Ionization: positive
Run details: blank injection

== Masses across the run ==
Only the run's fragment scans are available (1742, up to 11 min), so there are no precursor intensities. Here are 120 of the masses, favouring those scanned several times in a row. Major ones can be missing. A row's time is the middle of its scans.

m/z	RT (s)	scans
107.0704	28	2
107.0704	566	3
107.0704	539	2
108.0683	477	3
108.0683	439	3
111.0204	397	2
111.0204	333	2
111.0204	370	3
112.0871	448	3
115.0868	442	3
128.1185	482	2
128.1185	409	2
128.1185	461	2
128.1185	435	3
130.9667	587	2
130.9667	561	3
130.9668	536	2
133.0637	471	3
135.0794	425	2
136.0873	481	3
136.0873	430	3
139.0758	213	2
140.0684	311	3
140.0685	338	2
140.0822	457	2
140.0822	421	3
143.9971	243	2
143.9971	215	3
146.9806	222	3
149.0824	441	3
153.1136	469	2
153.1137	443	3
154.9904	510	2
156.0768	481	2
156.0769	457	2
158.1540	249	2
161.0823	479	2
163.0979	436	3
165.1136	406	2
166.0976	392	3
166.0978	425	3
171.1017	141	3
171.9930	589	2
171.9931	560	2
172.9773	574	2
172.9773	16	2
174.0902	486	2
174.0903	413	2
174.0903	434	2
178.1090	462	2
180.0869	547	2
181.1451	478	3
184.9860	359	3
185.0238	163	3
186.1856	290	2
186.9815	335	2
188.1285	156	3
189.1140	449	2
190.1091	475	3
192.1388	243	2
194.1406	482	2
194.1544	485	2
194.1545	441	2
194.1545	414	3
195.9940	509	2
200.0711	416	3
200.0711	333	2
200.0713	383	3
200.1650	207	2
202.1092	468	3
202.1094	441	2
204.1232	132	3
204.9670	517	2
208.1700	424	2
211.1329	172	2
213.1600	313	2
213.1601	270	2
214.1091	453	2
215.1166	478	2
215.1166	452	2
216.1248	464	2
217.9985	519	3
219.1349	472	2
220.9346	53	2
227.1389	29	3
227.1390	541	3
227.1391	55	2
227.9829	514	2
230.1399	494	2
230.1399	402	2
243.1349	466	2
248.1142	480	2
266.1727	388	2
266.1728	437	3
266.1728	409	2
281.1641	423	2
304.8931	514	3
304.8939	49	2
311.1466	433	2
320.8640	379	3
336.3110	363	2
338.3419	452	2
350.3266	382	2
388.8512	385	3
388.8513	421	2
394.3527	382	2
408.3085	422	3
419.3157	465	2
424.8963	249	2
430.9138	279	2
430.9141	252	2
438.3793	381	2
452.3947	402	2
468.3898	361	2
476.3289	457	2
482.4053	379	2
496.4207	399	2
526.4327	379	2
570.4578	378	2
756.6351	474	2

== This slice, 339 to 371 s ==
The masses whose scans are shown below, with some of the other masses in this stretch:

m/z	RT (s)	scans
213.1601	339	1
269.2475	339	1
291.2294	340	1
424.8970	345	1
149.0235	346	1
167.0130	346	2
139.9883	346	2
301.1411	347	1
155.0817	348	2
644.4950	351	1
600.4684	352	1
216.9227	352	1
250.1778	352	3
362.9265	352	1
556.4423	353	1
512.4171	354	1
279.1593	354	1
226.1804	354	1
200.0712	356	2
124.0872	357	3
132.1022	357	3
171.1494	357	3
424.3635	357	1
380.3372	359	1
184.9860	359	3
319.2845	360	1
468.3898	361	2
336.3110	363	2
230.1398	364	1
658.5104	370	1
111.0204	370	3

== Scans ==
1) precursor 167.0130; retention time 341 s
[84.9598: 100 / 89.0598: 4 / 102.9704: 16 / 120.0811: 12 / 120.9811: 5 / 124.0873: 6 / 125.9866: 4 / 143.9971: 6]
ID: Likely calcium adduct ion: CaC5H7N2O2+. (p = 0.86)

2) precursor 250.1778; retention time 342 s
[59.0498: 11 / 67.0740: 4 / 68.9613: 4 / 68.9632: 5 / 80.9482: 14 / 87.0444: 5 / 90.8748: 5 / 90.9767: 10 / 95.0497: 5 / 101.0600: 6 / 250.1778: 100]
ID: Ion formula C13H25NNaO2+; adduct and structure open. Another ion of the same compound would help confirm this.

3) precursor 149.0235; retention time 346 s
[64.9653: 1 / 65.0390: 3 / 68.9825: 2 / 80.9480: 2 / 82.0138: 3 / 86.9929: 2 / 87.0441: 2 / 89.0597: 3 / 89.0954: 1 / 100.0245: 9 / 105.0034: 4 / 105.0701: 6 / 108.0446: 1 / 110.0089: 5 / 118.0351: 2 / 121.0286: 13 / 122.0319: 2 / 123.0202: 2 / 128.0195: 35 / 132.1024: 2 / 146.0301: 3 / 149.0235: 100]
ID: Ion formula C8H5O3+; adduct and structure open. A better scan would help confirm this.

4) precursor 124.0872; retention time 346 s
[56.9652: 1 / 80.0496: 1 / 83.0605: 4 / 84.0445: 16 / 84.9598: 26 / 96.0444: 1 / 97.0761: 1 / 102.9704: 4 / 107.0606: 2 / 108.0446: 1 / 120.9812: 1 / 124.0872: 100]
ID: Tentative composition C6H10N3+. This spectrum alone may not be enough to confirm it.

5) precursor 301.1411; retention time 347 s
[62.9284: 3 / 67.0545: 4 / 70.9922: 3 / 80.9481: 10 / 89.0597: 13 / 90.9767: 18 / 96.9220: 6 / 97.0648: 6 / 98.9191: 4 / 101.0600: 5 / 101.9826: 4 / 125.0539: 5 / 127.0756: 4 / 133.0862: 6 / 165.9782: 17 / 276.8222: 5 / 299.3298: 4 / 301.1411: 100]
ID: Tentative composition C16H22NaO4+. A better scan would help confirm this.

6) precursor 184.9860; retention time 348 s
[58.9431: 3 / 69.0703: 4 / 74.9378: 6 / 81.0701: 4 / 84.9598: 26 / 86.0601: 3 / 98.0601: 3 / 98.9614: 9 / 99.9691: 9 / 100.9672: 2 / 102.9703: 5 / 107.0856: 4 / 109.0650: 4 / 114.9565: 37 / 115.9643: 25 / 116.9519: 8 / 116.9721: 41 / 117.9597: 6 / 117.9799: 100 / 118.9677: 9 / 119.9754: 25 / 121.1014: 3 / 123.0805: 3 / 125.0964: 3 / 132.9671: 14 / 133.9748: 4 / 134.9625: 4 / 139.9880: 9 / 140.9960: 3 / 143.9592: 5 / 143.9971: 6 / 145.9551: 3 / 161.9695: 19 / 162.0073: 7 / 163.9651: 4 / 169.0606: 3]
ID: Reads as inorganic or metal-containing ion. (p = 0.80)

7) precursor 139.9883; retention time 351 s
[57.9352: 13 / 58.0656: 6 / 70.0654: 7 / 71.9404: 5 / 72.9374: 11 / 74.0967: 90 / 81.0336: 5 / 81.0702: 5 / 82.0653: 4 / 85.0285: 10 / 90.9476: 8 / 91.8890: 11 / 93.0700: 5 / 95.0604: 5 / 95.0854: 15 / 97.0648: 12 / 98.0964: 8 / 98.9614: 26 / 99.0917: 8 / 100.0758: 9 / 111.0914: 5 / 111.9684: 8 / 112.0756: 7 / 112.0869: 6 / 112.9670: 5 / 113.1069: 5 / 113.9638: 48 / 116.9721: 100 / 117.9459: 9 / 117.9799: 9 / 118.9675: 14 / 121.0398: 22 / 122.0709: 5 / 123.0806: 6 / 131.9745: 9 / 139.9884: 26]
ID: Reads as inorganic or metal-containing ion. A better scan would help confirm this. (p = 0.78)

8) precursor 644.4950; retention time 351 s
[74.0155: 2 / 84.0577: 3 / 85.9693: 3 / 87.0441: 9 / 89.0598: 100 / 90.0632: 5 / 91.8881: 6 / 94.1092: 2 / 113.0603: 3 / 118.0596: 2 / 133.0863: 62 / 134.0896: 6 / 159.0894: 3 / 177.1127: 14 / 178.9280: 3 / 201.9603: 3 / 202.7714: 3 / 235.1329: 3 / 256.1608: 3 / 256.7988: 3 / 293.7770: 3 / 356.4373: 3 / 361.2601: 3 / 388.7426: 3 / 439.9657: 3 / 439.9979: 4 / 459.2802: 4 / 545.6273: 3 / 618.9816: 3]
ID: Ion C32H70NO11+, likely [M+NH4]+ of C32H66O11; structure open. (p = 0.86). Likely class: Organooxygen compounds.
Candidates for C32H66O11 [M+NH4]+, with the chance of each: CCCCCCCCCCCCOCCOCCOCCOCCOCCOCCOCCOCCOCCOCCO: 0.37; CC(C)CC(C)CC(CC(C)C)OCCOCCOCCOCCOCCOCCOCCOCCOCCOCCO: 0.06; CCCCCCCCCCC(C)OCCOCCOCCOCCOCCOCCOCCOCCOCCOCCO (in silico): 0.04; none of these: 0.53
Peak assignments: 87.0441: C4H7O2+; 89.0598: C4H9O2+; 133.0863: C6H13O3+; 177.1127: C8H17O4+

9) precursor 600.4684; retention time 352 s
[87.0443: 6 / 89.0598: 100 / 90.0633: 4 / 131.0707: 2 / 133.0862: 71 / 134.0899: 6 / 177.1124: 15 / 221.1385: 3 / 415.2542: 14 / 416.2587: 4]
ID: Likely Polidocanol, CCCCCCCCCCCCOCCOCCOCCOCCOCCOCCOCCOCCOCCO or a close isomer (C30H62O10, [M+NH4]+). (p = 0.85). Likely class: Organooxygen compounds.
Peak assignments: 87.0443: C4H7O2+; 89.0598: C4H9O2+; 133.0862: C6H13O3+; 177.1124: C8H17O4+; 415.2542: C18H39O10+

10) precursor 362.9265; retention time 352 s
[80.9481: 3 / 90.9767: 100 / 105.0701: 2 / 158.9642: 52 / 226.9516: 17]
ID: Reads as salt cluster ion. (p = 0.94)

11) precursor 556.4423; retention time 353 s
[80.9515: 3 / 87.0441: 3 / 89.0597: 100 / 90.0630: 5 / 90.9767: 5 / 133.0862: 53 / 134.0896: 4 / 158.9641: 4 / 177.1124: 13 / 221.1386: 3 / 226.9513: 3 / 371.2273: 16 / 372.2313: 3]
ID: Likely Octaethylene glycol monododecyl ether, CCCCCCCCCCCCOCCOCCOCCOCCOCCOCCOCCOCCO or a close isomer (C28H58O9, [M+NH4]+). (p = 0.72). Likely class: Organooxygen compounds.
Peak assignments: 89.0597: C4H9O2+; 133.0862: C6H13O3+; 177.1124: C8H17O4+; 371.2273: C16H35O9+

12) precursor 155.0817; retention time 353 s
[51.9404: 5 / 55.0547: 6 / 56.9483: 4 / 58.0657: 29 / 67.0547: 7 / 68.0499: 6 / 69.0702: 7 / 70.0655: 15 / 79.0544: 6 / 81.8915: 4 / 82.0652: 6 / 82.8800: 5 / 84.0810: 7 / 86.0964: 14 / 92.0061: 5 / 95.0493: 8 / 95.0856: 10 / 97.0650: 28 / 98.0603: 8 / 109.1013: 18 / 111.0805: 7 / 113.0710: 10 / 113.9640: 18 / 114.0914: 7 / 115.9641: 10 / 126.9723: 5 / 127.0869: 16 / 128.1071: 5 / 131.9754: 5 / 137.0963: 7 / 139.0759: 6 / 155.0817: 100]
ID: Ion formula C7H11N2O2+; adduct and structure open. (p = 0.99).
Candidates for C7H10N2O2 [M+H]+, with the chance of each: Cyclo-prolylglycine, O=C1NCC(=O)N2CCCC12: 0.17; none of these: 0.83
Peak assignments: 55.0547: C4H7+; 58.0657: C3H8N+; 67.0547: C5H7+; 68.0499: C4H6N+; 69.0702: C5H9+; 70.0655: C4H8N+; 79.0544: C6H7+; 82.0652: C5H8N+; 84.0810: C5H10N+; 95.0493: C6H7O+; 97.0650: C6H9O+; 98.0603: C5H8NO+; 113.0710: C5H9N2O+; 127.0869: C6H11N2O+; 155.0817: C7H11N2O2+ precursor

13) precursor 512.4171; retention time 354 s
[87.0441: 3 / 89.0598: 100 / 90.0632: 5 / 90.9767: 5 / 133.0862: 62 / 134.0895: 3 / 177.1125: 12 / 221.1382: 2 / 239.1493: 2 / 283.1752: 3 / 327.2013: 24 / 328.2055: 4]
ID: Ion C26H58NO8+, likely [M+NH4]+ of C26H54O8; structure open. (p = 0.95). Likely class: Organooxygen compounds.
Peak assignments: 89.0598: C4H9O2+; 133.0862: C6H13O3+; 177.1125: C8H17O4+; 327.2013: C14H31O8+

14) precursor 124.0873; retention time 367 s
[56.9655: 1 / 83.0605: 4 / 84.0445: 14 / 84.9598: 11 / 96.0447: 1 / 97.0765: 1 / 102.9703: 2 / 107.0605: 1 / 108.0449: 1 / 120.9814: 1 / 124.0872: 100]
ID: Tentative composition C6H10N3+. This spectrum alone may not be enough to confirm it.

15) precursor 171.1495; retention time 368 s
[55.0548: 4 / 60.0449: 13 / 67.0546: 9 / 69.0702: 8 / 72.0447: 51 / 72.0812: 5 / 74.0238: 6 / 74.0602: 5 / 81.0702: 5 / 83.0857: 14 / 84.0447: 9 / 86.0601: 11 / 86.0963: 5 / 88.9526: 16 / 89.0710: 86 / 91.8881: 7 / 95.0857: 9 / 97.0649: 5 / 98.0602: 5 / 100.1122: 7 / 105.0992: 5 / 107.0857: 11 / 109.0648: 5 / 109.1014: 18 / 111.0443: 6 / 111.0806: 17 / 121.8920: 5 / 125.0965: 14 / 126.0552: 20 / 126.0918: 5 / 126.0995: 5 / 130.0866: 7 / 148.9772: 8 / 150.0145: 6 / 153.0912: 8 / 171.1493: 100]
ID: Ion C9H19N2O+, likely [M+H]+ of C9H18N2O; structure open. (p = 0.83).
Peak assignments: 55.0548: C4H7+; 60.0449: C2H6NO+; 67.0546: C5H7+; 69.0702: C5H9+; 72.0447: C3H6NO+; 72.0812: C4H10N+; 74.0602: C3H8NO+; 81.0702: C6H9+; 83.0857: C6H11+; 84.0447: C4H6NO+; 86.0601: C4H8NO+; 86.0963: C5H12N+; 89.0710: C3H9N2O+; 95.0857: C7H11+; 97.0649: C6H9O+; 98.0602: C5H8NO+; 100.1122: C6H14N+; 107.0857: C8H11+; 109.1014: C8H13+; 111.0806: C7H11O+; 125.0965: C8H13O+; 126.0918: C7H12NO+; 171.1493: C9H19N2O+ precursor

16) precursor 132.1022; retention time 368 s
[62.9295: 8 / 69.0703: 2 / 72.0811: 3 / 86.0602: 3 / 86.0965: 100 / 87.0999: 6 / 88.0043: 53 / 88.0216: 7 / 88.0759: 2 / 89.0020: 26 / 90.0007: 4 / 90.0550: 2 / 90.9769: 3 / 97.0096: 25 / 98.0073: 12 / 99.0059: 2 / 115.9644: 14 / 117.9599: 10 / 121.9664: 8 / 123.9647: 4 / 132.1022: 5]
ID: Ion C6H14NO2+, likely [M+H]+ of C6H13NO2; structure open. Much of the strong signal is not assigned to this ion.

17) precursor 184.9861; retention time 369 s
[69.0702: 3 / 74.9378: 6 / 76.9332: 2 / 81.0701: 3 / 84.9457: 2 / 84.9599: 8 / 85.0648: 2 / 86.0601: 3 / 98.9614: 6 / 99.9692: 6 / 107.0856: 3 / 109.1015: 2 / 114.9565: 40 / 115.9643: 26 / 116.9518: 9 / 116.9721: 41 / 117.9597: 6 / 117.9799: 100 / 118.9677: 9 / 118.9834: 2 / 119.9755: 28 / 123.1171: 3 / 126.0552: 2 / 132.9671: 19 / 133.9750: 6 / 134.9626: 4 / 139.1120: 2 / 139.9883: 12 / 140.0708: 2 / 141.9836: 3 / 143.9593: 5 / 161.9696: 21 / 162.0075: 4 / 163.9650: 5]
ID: Reads as inorganic or metal-containing ion. (p = 0.80)

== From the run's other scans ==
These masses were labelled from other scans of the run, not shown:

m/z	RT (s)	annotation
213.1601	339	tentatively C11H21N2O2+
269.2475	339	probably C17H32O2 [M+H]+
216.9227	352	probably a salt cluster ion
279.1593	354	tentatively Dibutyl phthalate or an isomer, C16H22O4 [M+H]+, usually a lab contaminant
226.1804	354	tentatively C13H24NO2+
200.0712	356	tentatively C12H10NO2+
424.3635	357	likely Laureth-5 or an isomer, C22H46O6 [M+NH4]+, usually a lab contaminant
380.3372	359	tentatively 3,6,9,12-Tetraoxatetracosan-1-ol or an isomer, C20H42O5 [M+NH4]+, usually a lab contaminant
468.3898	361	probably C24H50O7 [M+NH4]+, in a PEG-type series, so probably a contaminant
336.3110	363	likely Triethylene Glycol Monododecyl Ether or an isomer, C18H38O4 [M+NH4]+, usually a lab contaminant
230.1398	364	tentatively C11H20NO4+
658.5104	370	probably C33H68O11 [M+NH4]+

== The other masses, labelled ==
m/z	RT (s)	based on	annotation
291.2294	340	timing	probably [M+Na]+ of the molecule that gives 269.2475 (C17H32O2)
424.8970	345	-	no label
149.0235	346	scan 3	probably C8H5O3+
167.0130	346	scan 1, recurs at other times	probably a calcium adduct ion (perhaps background, or a peak's tail)
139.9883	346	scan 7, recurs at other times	probably an inorganic or metal-containing ion (perhaps background, or a peak's tail)
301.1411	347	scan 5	tentatively C16H22NaO4+
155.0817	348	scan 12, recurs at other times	C7H11N2O2+ (perhaps background, or a peak's tail)
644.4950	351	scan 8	probably C32H66O11 [M+NH4]+, in a PEG-type series, so probably a contaminant
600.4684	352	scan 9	likely Polidocanol or an isomer, C30H62O10 [M+NH4]+, usually a lab contaminant
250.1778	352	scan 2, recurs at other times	probably C13H25NNaO2+ (perhaps background, or a peak's tail)
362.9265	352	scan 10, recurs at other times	probably a salt cluster ion (perhaps background, or a peak's tail)
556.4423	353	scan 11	likely Octaethylene glycol monododecyl ether or an isomer, C28H58O9 [M+NH4]+, usually a lab contaminant
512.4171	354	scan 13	probably C26H54O8 [M+NH4]+, in a PEG-type series, so probably a contaminant
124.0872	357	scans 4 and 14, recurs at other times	tentatively C6H10N3+ (perhaps background, or a peak's tail)
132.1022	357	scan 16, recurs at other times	probably C6H13NO2 [M+H]+ (the spectrum may be mixed) (perhaps background, or a peak's tail)
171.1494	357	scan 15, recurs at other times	probably C9H18N2O [M+H]+ (perhaps background, or a peak's tail)
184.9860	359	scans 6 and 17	probably an inorganic or metal-containing ion
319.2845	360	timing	probably [M+H]+ of the molecule that gives 336.3110 (likely Triethylene Glycol Monododecyl Ether or an isomer), usually a lab contaminant
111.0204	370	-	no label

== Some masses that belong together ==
- At 339 s, 2 masses probably come from one molecule, C17H32O2: 269.2475 [M+H]+ and 291.2294 [M+Na]+.
- At 363 s, 2 masses probably come from one molecule, likely Triethylene Glycol Monododecyl Ether or an isomer (C18H38O4), usually a lab contaminant: 336.3110 [M+NH4]+ and 319.2845 [M+H]+.